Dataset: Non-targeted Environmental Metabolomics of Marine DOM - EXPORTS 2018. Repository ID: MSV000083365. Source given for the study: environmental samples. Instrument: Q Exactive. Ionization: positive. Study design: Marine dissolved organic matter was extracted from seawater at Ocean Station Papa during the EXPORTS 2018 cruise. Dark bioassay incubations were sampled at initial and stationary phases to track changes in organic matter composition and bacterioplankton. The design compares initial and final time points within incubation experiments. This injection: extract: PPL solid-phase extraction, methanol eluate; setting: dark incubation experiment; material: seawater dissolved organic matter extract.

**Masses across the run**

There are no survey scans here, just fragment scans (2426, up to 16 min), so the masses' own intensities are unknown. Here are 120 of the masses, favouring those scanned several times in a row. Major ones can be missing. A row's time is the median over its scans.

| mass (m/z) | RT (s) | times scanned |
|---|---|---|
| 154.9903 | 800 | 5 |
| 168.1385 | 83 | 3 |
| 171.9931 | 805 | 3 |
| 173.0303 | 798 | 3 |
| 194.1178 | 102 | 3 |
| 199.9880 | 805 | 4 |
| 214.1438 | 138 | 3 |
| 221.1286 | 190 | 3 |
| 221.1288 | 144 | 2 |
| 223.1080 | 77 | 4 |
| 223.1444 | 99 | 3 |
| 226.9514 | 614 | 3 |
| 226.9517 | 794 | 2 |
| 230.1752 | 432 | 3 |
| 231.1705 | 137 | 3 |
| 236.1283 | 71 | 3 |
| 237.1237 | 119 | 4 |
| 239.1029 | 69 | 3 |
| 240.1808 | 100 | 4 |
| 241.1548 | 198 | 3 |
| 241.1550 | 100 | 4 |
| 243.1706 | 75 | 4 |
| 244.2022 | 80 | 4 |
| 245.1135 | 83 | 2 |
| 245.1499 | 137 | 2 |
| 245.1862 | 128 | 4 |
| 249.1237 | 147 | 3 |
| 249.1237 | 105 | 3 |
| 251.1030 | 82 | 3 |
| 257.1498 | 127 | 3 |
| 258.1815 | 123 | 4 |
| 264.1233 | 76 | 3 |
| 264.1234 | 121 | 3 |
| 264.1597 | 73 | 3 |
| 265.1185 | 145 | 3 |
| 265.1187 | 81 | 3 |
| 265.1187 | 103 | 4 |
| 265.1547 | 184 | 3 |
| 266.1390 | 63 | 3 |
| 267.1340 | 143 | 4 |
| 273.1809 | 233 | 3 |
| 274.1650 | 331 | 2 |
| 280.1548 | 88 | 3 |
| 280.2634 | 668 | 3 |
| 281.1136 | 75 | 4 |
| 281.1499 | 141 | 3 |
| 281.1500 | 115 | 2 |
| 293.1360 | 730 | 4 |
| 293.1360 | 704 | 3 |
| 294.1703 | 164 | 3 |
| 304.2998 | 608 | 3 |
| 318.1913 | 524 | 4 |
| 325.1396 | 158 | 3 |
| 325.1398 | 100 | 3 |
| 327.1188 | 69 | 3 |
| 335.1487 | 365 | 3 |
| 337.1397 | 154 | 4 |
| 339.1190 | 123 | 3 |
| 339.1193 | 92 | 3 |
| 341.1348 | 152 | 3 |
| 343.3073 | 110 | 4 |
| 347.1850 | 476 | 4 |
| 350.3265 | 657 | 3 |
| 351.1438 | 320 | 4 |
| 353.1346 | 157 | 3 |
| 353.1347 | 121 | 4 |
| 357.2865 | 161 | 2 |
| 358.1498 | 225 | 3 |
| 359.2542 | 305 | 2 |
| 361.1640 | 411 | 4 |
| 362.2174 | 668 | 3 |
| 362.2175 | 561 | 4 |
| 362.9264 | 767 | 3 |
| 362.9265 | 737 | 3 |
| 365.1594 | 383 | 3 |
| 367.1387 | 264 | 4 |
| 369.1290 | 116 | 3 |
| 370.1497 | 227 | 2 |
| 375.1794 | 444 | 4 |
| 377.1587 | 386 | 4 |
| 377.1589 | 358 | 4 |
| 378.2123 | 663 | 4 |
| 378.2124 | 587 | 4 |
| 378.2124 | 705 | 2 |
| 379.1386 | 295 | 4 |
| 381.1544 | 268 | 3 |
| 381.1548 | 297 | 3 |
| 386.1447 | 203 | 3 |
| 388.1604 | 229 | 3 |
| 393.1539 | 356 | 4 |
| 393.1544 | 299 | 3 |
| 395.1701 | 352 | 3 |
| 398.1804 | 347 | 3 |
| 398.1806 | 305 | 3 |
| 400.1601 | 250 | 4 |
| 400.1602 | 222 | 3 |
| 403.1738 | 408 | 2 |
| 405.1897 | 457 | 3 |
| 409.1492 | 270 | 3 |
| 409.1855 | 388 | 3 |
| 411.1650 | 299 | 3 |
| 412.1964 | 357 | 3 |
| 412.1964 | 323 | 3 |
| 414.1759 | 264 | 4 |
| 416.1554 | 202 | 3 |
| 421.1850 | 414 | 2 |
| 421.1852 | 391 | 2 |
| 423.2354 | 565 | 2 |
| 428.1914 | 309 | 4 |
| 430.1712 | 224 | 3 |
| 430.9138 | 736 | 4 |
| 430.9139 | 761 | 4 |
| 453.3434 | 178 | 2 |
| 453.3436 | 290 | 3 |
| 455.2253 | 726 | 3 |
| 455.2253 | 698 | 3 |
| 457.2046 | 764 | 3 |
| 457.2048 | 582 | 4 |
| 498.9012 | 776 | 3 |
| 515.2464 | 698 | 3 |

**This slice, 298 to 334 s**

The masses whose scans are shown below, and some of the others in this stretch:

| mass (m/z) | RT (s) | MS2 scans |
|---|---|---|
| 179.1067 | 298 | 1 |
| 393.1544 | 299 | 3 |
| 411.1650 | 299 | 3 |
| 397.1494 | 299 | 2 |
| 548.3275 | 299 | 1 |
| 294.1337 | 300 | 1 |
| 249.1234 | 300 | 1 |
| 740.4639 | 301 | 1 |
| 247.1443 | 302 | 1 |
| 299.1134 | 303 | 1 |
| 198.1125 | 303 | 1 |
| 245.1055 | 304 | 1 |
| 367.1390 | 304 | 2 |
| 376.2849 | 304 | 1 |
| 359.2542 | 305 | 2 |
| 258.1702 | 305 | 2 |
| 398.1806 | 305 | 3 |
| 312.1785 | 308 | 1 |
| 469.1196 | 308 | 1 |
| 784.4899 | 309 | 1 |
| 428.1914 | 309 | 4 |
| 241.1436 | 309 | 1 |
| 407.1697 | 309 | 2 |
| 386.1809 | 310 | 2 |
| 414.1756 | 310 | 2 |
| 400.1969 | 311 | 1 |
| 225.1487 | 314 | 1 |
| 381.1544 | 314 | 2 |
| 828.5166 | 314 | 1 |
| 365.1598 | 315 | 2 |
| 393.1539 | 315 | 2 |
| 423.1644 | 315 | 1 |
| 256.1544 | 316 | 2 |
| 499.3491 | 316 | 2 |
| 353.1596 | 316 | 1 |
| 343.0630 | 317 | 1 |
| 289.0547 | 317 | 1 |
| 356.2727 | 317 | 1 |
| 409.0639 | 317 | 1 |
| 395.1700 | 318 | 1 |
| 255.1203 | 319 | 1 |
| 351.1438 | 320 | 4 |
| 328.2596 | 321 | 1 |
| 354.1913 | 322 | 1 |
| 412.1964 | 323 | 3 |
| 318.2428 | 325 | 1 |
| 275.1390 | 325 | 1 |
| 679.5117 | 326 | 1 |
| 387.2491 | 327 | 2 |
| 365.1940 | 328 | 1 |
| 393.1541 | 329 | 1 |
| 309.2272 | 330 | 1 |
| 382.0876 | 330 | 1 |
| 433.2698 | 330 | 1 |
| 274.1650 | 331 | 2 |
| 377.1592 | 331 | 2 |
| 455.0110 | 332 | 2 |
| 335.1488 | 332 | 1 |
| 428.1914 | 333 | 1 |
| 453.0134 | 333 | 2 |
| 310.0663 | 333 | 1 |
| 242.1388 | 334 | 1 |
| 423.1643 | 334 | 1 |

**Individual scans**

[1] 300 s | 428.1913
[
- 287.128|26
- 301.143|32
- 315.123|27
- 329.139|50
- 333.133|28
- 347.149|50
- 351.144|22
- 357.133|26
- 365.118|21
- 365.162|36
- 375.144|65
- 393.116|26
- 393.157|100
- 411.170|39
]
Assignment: C20H30NO9+; most likely C20H26O9 as [M+NH4]+. No structure assigned. (p = 0.97).
Peaks:
  287.128 C17H19O4+
  301.143 C18H21O4+
  315.123 C18H19O5+
  329.139 C19H21O5+
  333.133 C18H21O6+
  347.149 C19H23O6+
  351.144 C18H23O7+ loss of C2H7NO2
  357.133 C20H21O6+
  375.144 C20H23O7+ loss of 2 H2O + NH3

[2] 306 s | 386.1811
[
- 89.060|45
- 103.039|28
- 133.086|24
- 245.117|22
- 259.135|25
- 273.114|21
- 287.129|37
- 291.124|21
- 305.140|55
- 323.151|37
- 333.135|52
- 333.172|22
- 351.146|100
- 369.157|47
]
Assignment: Composition C18H28NO8+; not identified further. A better scan would help confirm this.

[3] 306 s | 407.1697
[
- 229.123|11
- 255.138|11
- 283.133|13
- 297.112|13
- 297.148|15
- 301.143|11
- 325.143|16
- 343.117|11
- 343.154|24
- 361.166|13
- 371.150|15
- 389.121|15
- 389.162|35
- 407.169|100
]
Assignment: C21H27O8+; most likely C21H26O8 as [M+H]+. No structure assigned. (p = 0.86).
Peaks:
  229.123 C15H17O2+
  255.138 C17H19O2+
  283.133 C18H19O3+
  297.112 C18H17O4+
  297.148 C19H21O3+
  301.143 C18H21O4+
  325.143 C20H21O4+
  343.117 C19H19O6+
  343.154 C20H23O5+ loss of CH2O2 + H2O
  371.150 C21H23O6+ loss of 2 H2O
  407.169 precursor

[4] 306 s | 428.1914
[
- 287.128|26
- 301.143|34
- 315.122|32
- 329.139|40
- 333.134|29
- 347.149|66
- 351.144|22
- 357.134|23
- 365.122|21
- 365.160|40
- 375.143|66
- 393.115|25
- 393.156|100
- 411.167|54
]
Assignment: C20H30NO9+; most likely C20H26O9 as [M+NH4]+. No structure assigned. (p = 0.97).
Peaks:
  287.128 C17H19O4+
  301.143 C18H21O4+
  315.122 C18H19O5+
  329.139 C19H21O5+
  333.134 C18H21O6+
  347.149 C19H23O6+
  351.144 C18H23O7+ loss of C2H7NO2
  357.134 C20H21O6+
  365.160 C19H25O7+ loss of CH5NO2
  375.143 C20H23O7+ loss of 2 H2O + NH3

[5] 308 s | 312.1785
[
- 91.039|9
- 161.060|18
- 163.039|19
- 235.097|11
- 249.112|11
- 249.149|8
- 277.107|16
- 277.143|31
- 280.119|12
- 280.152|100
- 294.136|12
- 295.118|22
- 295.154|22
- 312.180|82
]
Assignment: Mass differences fit CH4O to 280.152. Fragments with one fitting formula: 91.039 C3H7O3+. No formula scored well. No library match.

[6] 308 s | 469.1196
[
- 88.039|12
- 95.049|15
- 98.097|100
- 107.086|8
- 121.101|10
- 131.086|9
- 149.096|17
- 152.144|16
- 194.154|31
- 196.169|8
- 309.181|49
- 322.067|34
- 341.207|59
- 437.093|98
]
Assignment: Mass differences fit CH4O to 437.093. Fragments with one fitting formula: 152.144 C10H18N+, 149.096 C10H13O+, 131.086 C10H11+, 121.101 C9H13+, 107.086 C8H11+, 98.097 C6H12N+, 95.049 C6H7O+, 88.039 C3H6NO2+. No formula scored well. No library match.

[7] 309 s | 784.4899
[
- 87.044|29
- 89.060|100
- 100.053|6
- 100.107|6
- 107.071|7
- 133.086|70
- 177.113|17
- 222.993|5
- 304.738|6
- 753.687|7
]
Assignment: Likely HO-PEG17-OH, OCCOCCOCCOCCOCCOCCOCCOCCOCCOCCOCCOCCOCCOCCOCCOCCOCCO (C34H70O18, [M+NH4]+). (p = 0.86). Class: Organooxygen compounds.
Peaks:
  87.044 C4H7O2+
  89.060 C4H9O2+ from *CCOCCO
  107.071 C4H11O3+ from *OCCOCCO
  133.086 C6H13O3+ from *CCOCCOCCO
  177.113 C8H17O4+ from *CCOCCOCCOCCO
Structure candidates for C34H70O18 [M+NH4]+, most likely first:
  HO-PEG17-OH, OCCOCCOCCOCCOCCOCCOCCOCCOCCOCCOCCOCCOCCOCCOCCOCCOCCO 0.86
  not listed 0.14

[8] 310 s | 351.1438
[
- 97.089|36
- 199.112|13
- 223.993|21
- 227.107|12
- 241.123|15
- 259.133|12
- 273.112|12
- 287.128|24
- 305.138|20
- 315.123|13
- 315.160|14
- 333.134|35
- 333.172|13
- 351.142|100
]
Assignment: C18H23O7+; most likely C18H22O7 as [M+H]+. No structure assigned. (p = 0.90).
Peaks:
  199.112 C14H15O+
  227.107 C15H15O2+
  241.123 C16H17O2+
  259.133 C16H19O3+ loss of C2H4O4
  273.112 C16H17O4+ loss of C2H6O3
  287.128 C17H19O4+ loss of CH2O2 + H2O
  305.138 C17H21O5+ loss of CH2O2
  315.123 C18H19O5+ loss of 2 H2O
  333.134 C18H21O6+ loss of H2O
  351.142 precursor

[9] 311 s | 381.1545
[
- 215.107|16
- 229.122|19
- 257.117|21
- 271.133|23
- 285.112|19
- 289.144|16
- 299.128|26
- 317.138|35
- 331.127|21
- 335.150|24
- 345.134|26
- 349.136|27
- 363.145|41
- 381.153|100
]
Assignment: C19H25O8+; most likely C19H24O8 as [M+H]+. No structure assigned. (p = 0.94).
Peaks:
  215.107 C14H15O2+
  229.122 C15H17O2+
  257.117 C16H17O3+
  271.133 C17H19O3+
  285.112 C17H17O4+
  289.144 C17H21O4+ loss of C2H4O4
  299.128 C18H19O4+
  317.138 C18H21O5+ loss of CH2O2 + H2O
  335.150 C18H23O6+ loss of CH2O2
  345.134 C19H21O6+ loss of 2 H2O
  381.153 precursor

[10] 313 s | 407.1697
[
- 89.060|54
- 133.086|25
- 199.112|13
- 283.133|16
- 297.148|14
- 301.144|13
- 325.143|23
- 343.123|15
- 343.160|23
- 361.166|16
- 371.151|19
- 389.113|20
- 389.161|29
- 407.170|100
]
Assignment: C21H27O8+; most likely C21H26O8 as [M+H]+. No structure assigned. (p = 0.92).
Peaks:
  89.060 C4H9O2+
  133.086 C6H13O3+
  199.112 C14H15O+
  283.133 C18H19O3+
  297.148 C19H21O3+
  301.144 C18H21O4+
  325.143 C20H21O4+
  407.170 precursor
Structure candidates for C21H26O8 [M+H]+, most likely first:
  C=C1C(O)C2(O)OCC34C(CC5C(C)=CC(=O)C(O)C5(C)C23)OC(=O)C(OC)C14 0.05
  CC1=CC(=O)C(O)C2(C)C1CC1OC(=O)CC3(O)C4(C)OCC13C2C(=CO)C4O 0.05
  Ailantinol A, COC(=O)C(C)C1CC(=O)OC2CC3C(C)=CC(=O)C(O)C3(C)C3C(=O)OCC213 0.04
  not listed 0.86

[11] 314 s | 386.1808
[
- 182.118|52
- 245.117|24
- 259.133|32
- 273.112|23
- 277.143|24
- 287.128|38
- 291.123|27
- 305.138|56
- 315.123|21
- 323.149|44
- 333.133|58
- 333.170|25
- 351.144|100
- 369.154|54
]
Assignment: Composition C18H28NO8+; not identified further. (p = 1.00).
Peaks:
  182.118 C10H16NO2+
  245.117 C15H17O3+
  259.133 C16H19O3+
  273.112 C16H17O4+
  277.143 C16H21O4+
  287.128 C17H19O4+
  291.123 C16H19O5+
  305.138 C17H21O5+
  315.123 C18H19O5+
  323.149 C17H23O6+ loss of CH5NO2
  333.133 C18H21O6+ loss of 2 H2O + NH3
  351.144 C18H23O7+ loss of H2O + NH3
  369.154 C18H25O8+ loss of NH3

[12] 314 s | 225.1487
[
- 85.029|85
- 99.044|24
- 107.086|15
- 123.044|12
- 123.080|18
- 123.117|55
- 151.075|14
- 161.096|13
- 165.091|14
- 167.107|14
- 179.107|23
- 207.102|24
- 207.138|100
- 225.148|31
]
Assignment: Composition C13H21O3+; not identified further. (p = 1.00).
Peaks:
  85.029 C4H5O2+
  99.044 C5H7O2+
  107.086 C8H11+
  123.044 C7H7O2+
  123.080 C8H11O+
  123.117 C9H15+
  151.075 C9H11O2+ loss of C4H10O
  161.096 C11H13O+
  165.091 C10H13O2+ loss of C3H8O
  167.107 C10H15O2+ loss of C3H6O
  179.107 C11H15O2+ loss of C2H6O
  207.138 C13H19O2+ loss of H2O
  225.148 precursor

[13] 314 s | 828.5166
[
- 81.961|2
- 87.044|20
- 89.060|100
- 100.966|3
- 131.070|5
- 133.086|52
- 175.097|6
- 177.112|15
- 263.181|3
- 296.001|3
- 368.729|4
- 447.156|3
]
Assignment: Tentatively OCCOCCOCCOCCOCCOCCOCCOCCOCCOCCOCCOCCOCCOCCOCCOCCOCCOCCO (C36H74O19, [M+NH4]+). (p = 0.70). Class: Organooxygen compounds.
Peaks:
  87.044 C4H7O2+
  89.060 C4H9O2+
  131.070 C6H11O3+
  133.086 C6H13O3+
  175.097 C8H15O4+
  177.112 C8H17O4+
Structure candidates for C36H74O19 [M+NH4]+, most likely first:
  OCCOCCOCCOCCOCCOCCOCCOCCOCCOCCOCCOCCOCCOCCOCCOCCOCCOCCO 0.70
  not listed 0.30

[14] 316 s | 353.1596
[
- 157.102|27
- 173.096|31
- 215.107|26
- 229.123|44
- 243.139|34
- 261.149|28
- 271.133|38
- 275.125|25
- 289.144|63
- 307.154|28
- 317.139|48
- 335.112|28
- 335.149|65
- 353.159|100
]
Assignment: C18H25O7+; most likely C18H24O7 as [M+H]+. No structure assigned. (p = 0.84).
Peaks:
  157.102 C12H13+
  173.096 C12H13O+
  215.107 C14H15O2+
  229.123 C15H17O2+
  243.139 C16H19O2+
  261.149 C16H21O3+ loss of C2H4O4
  271.133 C17H19O3+
  289.144 C17H21O4+ loss of CH2O2 + H2O
  307.154 C17H23O5+ loss of CH2O2
  317.139 C18H21O5+ loss of 2 H2O
  335.149 C18H23O6+ loss of H2O
  353.159 precursor

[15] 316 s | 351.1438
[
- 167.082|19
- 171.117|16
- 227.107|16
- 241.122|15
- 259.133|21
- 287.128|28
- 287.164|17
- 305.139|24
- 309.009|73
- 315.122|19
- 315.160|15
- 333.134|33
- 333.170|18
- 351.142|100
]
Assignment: C18H23O7+; most likely C18H22O7 as [M+H]+. No structure assigned. (p = 0.87).
Peaks:
  171.117 C13H15+
  227.107 C15H15O2+
  241.122 C16H17O2+
  259.133 C16H19O3+ loss of C2H4O4
  287.128 C17H19O4+ loss of CH2O2 + H2O
  305.139 C17H21O5+ loss of CH2O2
  315.122 C18H19O5+ loss of 2 H2O
  333.134 C18H21O6+ loss of H2O
  351.142 precursor

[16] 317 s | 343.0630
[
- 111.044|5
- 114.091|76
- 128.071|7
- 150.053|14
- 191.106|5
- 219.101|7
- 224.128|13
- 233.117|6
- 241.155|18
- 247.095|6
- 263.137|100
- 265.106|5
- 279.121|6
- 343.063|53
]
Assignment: Fragments with one fitting formula: 128.071 C6H10NO2+, 114.091 C6H12NO+, 111.044 C6H7O2+. No formula scored well. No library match.

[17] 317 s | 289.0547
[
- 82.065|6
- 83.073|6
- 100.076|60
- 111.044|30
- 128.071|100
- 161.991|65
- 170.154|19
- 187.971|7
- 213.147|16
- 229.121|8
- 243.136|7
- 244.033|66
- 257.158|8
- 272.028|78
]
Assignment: Best ion formula, uncertain: C11H18BrN2O2+. (p = 0.63).
Peaks:
  82.065 C5H8N+
  100.076 C5H10NO+
  111.044 C6H7O2+
  128.071 C6H10NO2+
  161.991 C5H9BrN+
  187.971 C6H7BrNO+
  244.033 C10H15BrNO+ loss of CH3NO
  272.028 C11H15BrNO2+ loss of NH3

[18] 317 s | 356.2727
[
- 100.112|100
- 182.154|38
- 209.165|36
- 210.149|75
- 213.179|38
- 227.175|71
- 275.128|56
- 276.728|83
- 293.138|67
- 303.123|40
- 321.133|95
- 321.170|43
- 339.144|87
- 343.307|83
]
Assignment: Fragments with one fitting formula: 100.112 C6H14N+. No formula scored well. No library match.

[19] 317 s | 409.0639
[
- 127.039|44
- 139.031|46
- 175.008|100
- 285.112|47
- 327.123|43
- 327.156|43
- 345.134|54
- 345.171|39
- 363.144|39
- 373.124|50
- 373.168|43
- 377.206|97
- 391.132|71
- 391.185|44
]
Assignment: Fragments with one fitting formula: 127.039 C6H7O3+. No formula scored well. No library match.

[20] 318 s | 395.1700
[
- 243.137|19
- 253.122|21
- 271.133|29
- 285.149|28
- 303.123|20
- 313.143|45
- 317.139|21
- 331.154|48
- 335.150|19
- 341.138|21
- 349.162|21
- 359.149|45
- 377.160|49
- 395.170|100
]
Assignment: Composition C20H27O8+; not identified further. (p = 1.00). Class: Prenol lipids.
Peaks:
  243.137 C16H19O2+
  253.122 C17H17O2+
  271.133 C17H19O3+
  285.149 C18H21O3+
  303.123 C17H19O5+ loss of C3H8O3
  313.143 C19H21O4+
  331.154 C19H23O5+ loss of CH2O2 + H2O
  335.150 C18H23O6+ loss of C2H4O2
  341.138 C20H21O5+ loss of 3 H2O
  359.149 C20H23O6+ loss of 2 H2O
  377.160 C20H25O7+ loss of H2O
  395.170 precursor

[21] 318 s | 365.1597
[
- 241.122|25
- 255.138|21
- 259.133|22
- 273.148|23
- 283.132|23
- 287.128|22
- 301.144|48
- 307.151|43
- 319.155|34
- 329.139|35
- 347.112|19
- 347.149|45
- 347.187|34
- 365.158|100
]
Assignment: C19H25O7+; most likely C19H24O7 as [M+H]+. No structure assigned. (p = 0.87).
Peaks:
  241.122 C16H17O2+
  255.138 C17H19O2+
  259.133 C16H19O3+
  273.148 C17H21O3+ loss of C2H4O4
  283.132 C18H19O3+
  287.128 C17H19O4+ loss of C2H6O3
  301.144 C18H21O4+ loss of CH2O2 + H2O
  319.155 C18H23O5+ loss of CH2O2
  329.139 C19H21O5+ loss of 2 H2O
  347.149 C19H23O6+ loss of H2O
  365.158 precursor

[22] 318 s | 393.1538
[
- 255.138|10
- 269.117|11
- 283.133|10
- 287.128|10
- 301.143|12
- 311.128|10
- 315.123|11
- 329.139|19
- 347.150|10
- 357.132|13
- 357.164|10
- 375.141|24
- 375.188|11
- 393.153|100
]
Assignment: Composition C20H25O8+; not identified further. (p = 1.00).
Peaks:
  255.138 C17H19O2+
  269.117 C17H17O3+
  283.133 C18H19O3+
  287.128 C17H19O4+
  301.143 C18H21O4+ loss of C2H4O4
  311.128 C19H19O4+
  315.123 C18H19O5+ loss of C2H6O3
  329.139 C19H21O5+ loss of CH2O2 + H2O
  347.150 C19H23O6+ loss of CH2O2
  393.153 precursor

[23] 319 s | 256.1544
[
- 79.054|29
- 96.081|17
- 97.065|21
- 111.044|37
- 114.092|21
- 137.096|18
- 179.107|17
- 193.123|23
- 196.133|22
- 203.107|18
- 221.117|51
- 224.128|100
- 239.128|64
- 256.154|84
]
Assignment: Composition C13H22NO4+; not identified further. (p = 1.00).
Peaks:
  79.054 C6H7+
  97.065 C6H9O+
  111.044 C6H7O2+
  137.096 C9H13O+
  179.107 C11H15O2+ loss of C2H7NO2
  193.123 C12H17O2+ loss of CH5NO2
  196.133 C11H18NO2+ loss of C2H4O2
  203.107 C13H15O2+ loss of 2 H2O + NH3
  221.117 C13H17O3+ loss of H2O + NH3
  224.128 C12H18NO3+ loss of CH4O
  239.128 C13H19O4+ loss of NH3
  256.154 precursor

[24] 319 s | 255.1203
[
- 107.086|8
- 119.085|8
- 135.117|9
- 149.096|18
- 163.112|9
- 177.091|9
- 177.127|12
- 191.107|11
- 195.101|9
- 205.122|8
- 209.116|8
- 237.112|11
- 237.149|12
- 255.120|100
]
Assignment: Best ion formula, uncertain: C11H20NaO5+. The call may need more than this one scan. (p = 0.62).
Peaks:
  107.086 C8H11+
  119.085 C9H11+
  135.117 C10H15+
  149.096 C10H13O+
  163.112 C11H15O+
  177.091 C11H13O2+
  195.101 C11H15O3+
  255.120 precursor

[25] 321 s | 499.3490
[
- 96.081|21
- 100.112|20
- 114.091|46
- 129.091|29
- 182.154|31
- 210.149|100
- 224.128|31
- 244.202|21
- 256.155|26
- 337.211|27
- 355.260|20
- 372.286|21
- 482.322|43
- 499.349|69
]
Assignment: C25H47N4O6+; most likely C25H46N4O6 as [M+H]+. No structure assigned. (p = 0.99). Class: Fatty Acyls.
Peaks:
  96.081 C6H10N+
  100.112 C6H14N+
  114.091 C6H12NO+
  129.091 C7H13O2+
  182.154 C11H20NO+
  210.149 C12H20NO2+
  224.128 C12H18NO3+
  244.202 C12H26N3O2+
  256.155 C13H22NO4+
  337.211 C18H29N2O4+
  355.260 C19H35N2O4+
  372.286 C19H38N3O4+
  482.322 C25H44N3O6+ loss of NH3
  499.349 precursor

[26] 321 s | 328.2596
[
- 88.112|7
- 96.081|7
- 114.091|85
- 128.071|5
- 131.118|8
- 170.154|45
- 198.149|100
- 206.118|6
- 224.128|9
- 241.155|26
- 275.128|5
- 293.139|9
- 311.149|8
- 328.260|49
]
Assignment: C17H34N3O3+; most likely C17H33N3O3 as [M+H]+. No structure assigned. (p = 0.88).
Peaks:
  88.112 C5H14N+
  96.081 C6H10N+
  114.091 C6H12NO+
  128.071 C6H10NO2+
  131.118 C6H15N2O+
  170.154 C10H20NO+
  198.149 C11H20NO2+
  241.155 C12H21N2O3+ loss of C5H13N
  328.260 precursor

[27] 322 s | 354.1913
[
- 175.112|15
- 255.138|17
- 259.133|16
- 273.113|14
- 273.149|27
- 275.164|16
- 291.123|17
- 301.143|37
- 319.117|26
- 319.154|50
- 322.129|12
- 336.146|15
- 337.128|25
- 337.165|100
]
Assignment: C18H28NO6+; most likely C18H24O6 as [M+NH4]+. No structure assigned. (p = 0.97).
Peaks:
  175.112 C12H15O+
  255.138 C17H19O2+
  259.133 C16H19O3+
  273.113 C16H17O4+
  273.149 C17H21O3+
  275.164 C17H23O3+ loss of CH5NO3
  291.123 C16H19O5+
  301.143 C18H21O4+ loss of 2 H2O + NH3
  319.154 C18H23O5+ loss of H2O + NH3
  337.165 C18H25O6+ loss of NH3

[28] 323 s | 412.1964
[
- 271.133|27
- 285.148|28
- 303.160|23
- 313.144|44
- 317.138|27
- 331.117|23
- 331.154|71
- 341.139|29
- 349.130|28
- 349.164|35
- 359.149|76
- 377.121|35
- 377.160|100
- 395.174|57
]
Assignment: C20H30NO8+; most likely C20H26O8 as [M+NH4]+. No structure assigned. (p = 0.96).
Peaks:
  271.133 C17H19O3+
  285.148 C18H21O3+
  303.160 C18H23O4+
  313.144 C19H21O4+
  317.138 C18H21O5+
  331.117 C18H19O6+
  331.154 C19H23O5+
  341.139 C20H21O5+
  349.164 C19H25O6+ loss of CH5NO2
  359.149 C20H23O6+ loss of 2 H2O + NH3
  377.160 C20H25O7+ loss of H2O + NH3

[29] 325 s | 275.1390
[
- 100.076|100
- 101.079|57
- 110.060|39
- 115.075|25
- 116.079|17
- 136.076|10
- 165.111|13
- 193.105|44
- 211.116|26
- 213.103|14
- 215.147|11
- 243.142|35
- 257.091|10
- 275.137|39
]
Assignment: Composition C15H19N2O3+; not identified further. A better scan would help confirm this.

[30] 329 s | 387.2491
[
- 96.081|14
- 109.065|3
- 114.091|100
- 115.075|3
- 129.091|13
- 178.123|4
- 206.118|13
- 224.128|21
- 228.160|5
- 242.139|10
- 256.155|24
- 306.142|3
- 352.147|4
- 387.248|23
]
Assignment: C19H35N2O6+; most likely C19H34N2O6 as [M+H]+. No structure assigned. (p = 0.98).
Peaks:
  96.081 C6H10N+
  114.091 C6H12NO+
  129.091 C7H13O2+
  206.118 C12H16NO2+
  224.128 C12H18NO3+
  228.160 C12H22NO3+
  242.139 C12H20NO4+
  256.155 C13H22NO4+
  387.248 precursor

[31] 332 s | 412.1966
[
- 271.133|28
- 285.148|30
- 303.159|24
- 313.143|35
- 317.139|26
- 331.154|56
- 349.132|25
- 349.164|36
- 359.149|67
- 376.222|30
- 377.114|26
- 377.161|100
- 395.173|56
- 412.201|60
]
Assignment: No formula scored well. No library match.

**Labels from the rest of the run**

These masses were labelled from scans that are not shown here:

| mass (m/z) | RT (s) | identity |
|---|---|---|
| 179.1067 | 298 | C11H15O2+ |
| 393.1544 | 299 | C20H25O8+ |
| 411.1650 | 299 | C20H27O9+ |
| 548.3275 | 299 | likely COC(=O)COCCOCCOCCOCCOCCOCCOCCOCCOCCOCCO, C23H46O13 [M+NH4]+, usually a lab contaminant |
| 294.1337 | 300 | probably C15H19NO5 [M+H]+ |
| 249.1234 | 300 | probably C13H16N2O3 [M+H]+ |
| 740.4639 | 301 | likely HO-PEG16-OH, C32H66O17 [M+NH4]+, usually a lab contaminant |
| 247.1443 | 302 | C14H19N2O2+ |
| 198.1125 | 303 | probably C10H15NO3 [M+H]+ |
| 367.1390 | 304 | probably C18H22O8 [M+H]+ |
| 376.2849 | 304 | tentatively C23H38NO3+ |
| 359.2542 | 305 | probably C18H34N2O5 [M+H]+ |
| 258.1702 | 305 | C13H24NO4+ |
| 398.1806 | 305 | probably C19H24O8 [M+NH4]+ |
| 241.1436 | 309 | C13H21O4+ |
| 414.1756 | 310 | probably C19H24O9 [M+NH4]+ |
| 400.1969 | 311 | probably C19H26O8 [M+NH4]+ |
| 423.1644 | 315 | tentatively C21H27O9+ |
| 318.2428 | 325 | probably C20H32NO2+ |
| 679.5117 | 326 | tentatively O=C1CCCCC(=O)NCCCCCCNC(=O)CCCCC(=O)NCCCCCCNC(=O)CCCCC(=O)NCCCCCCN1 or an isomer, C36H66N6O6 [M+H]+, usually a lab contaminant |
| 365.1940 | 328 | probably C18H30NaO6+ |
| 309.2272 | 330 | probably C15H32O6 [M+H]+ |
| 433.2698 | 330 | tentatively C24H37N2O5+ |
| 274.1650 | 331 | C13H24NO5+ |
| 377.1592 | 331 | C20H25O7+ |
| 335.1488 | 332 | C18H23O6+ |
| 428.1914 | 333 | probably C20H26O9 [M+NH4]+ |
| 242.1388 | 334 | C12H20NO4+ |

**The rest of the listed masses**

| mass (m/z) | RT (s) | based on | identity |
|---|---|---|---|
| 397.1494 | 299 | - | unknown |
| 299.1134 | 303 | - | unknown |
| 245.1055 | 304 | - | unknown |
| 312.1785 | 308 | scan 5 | unknown |
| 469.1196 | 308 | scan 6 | unknown |
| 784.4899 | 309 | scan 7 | likely HO-PEG17-OH, C34H70O18 [M+NH4]+, usually a lab contaminant |
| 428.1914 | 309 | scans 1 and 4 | probably C20H26O9 [M+NH4]+ |
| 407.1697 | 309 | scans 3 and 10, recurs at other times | probably C21H26O8 [M+H]+ (perhaps background, or a peak's tail) |
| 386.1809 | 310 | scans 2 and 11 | probably C18H28NO8+ |
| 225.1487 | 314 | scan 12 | C13H21O3+ |
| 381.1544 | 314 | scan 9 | probably C19H24O8 [M+H]+ |
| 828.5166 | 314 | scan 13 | tentatively OCCOCCOCCOCCOCCOCCOCCOCCOCCOCCOCCOCCOCCOCCOCCOCCOCCOCCO, C36H74O19 [M+NH4]+, usually a lab contaminant |
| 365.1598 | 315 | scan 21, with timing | probably [M+H-H2O]+ of the molecule that gives 400.1969 (C19H26O8) |
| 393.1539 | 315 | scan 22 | C20H25O8+ |
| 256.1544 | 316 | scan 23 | C13H22NO4+ |
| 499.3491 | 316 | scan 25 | probably C25H46N4O6 [M+H]+ |
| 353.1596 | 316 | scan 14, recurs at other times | probably C18H24O7 [M+H]+ (perhaps background, or a peak's tail) |
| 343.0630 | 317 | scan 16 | unknown |
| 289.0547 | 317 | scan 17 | tentatively C11H18BrN2O2+ |
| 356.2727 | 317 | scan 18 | unknown |
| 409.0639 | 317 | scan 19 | unknown |
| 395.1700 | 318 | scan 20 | C20H27O8+ |
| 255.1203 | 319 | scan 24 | tentatively C11H20NaO5+ |
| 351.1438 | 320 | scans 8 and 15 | probably C18H22O7 [M+H]+ |
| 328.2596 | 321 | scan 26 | probably C17H33N3O3 [M+H]+ |
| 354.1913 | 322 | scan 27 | probably C18H24O6 [M+NH4]+ |
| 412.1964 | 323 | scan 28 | probably C20H26O8 [M+NH4]+ |
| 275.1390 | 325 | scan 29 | probably C15H19N2O3+ |
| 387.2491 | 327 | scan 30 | probably C19H34N2O6 [M+H]+ |
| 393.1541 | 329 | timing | probably [M+H-H2O]+ of the molecule that gives 428.1914 (C20H26O9) |
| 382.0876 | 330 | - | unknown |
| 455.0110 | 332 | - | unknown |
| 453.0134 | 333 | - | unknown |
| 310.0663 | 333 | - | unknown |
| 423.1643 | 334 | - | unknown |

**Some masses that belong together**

- At 311 s, 2 masses probably come from one molecule, C19H26O8: 400.1969 [M+NH4]+ and 365.1598 [M+H-H2O]+.
- At 333 s, 2 masses probably come from one molecule, C20H26O9: 428.1914 [M+NH4]+ and 393.1541 [M+H-H2O]+.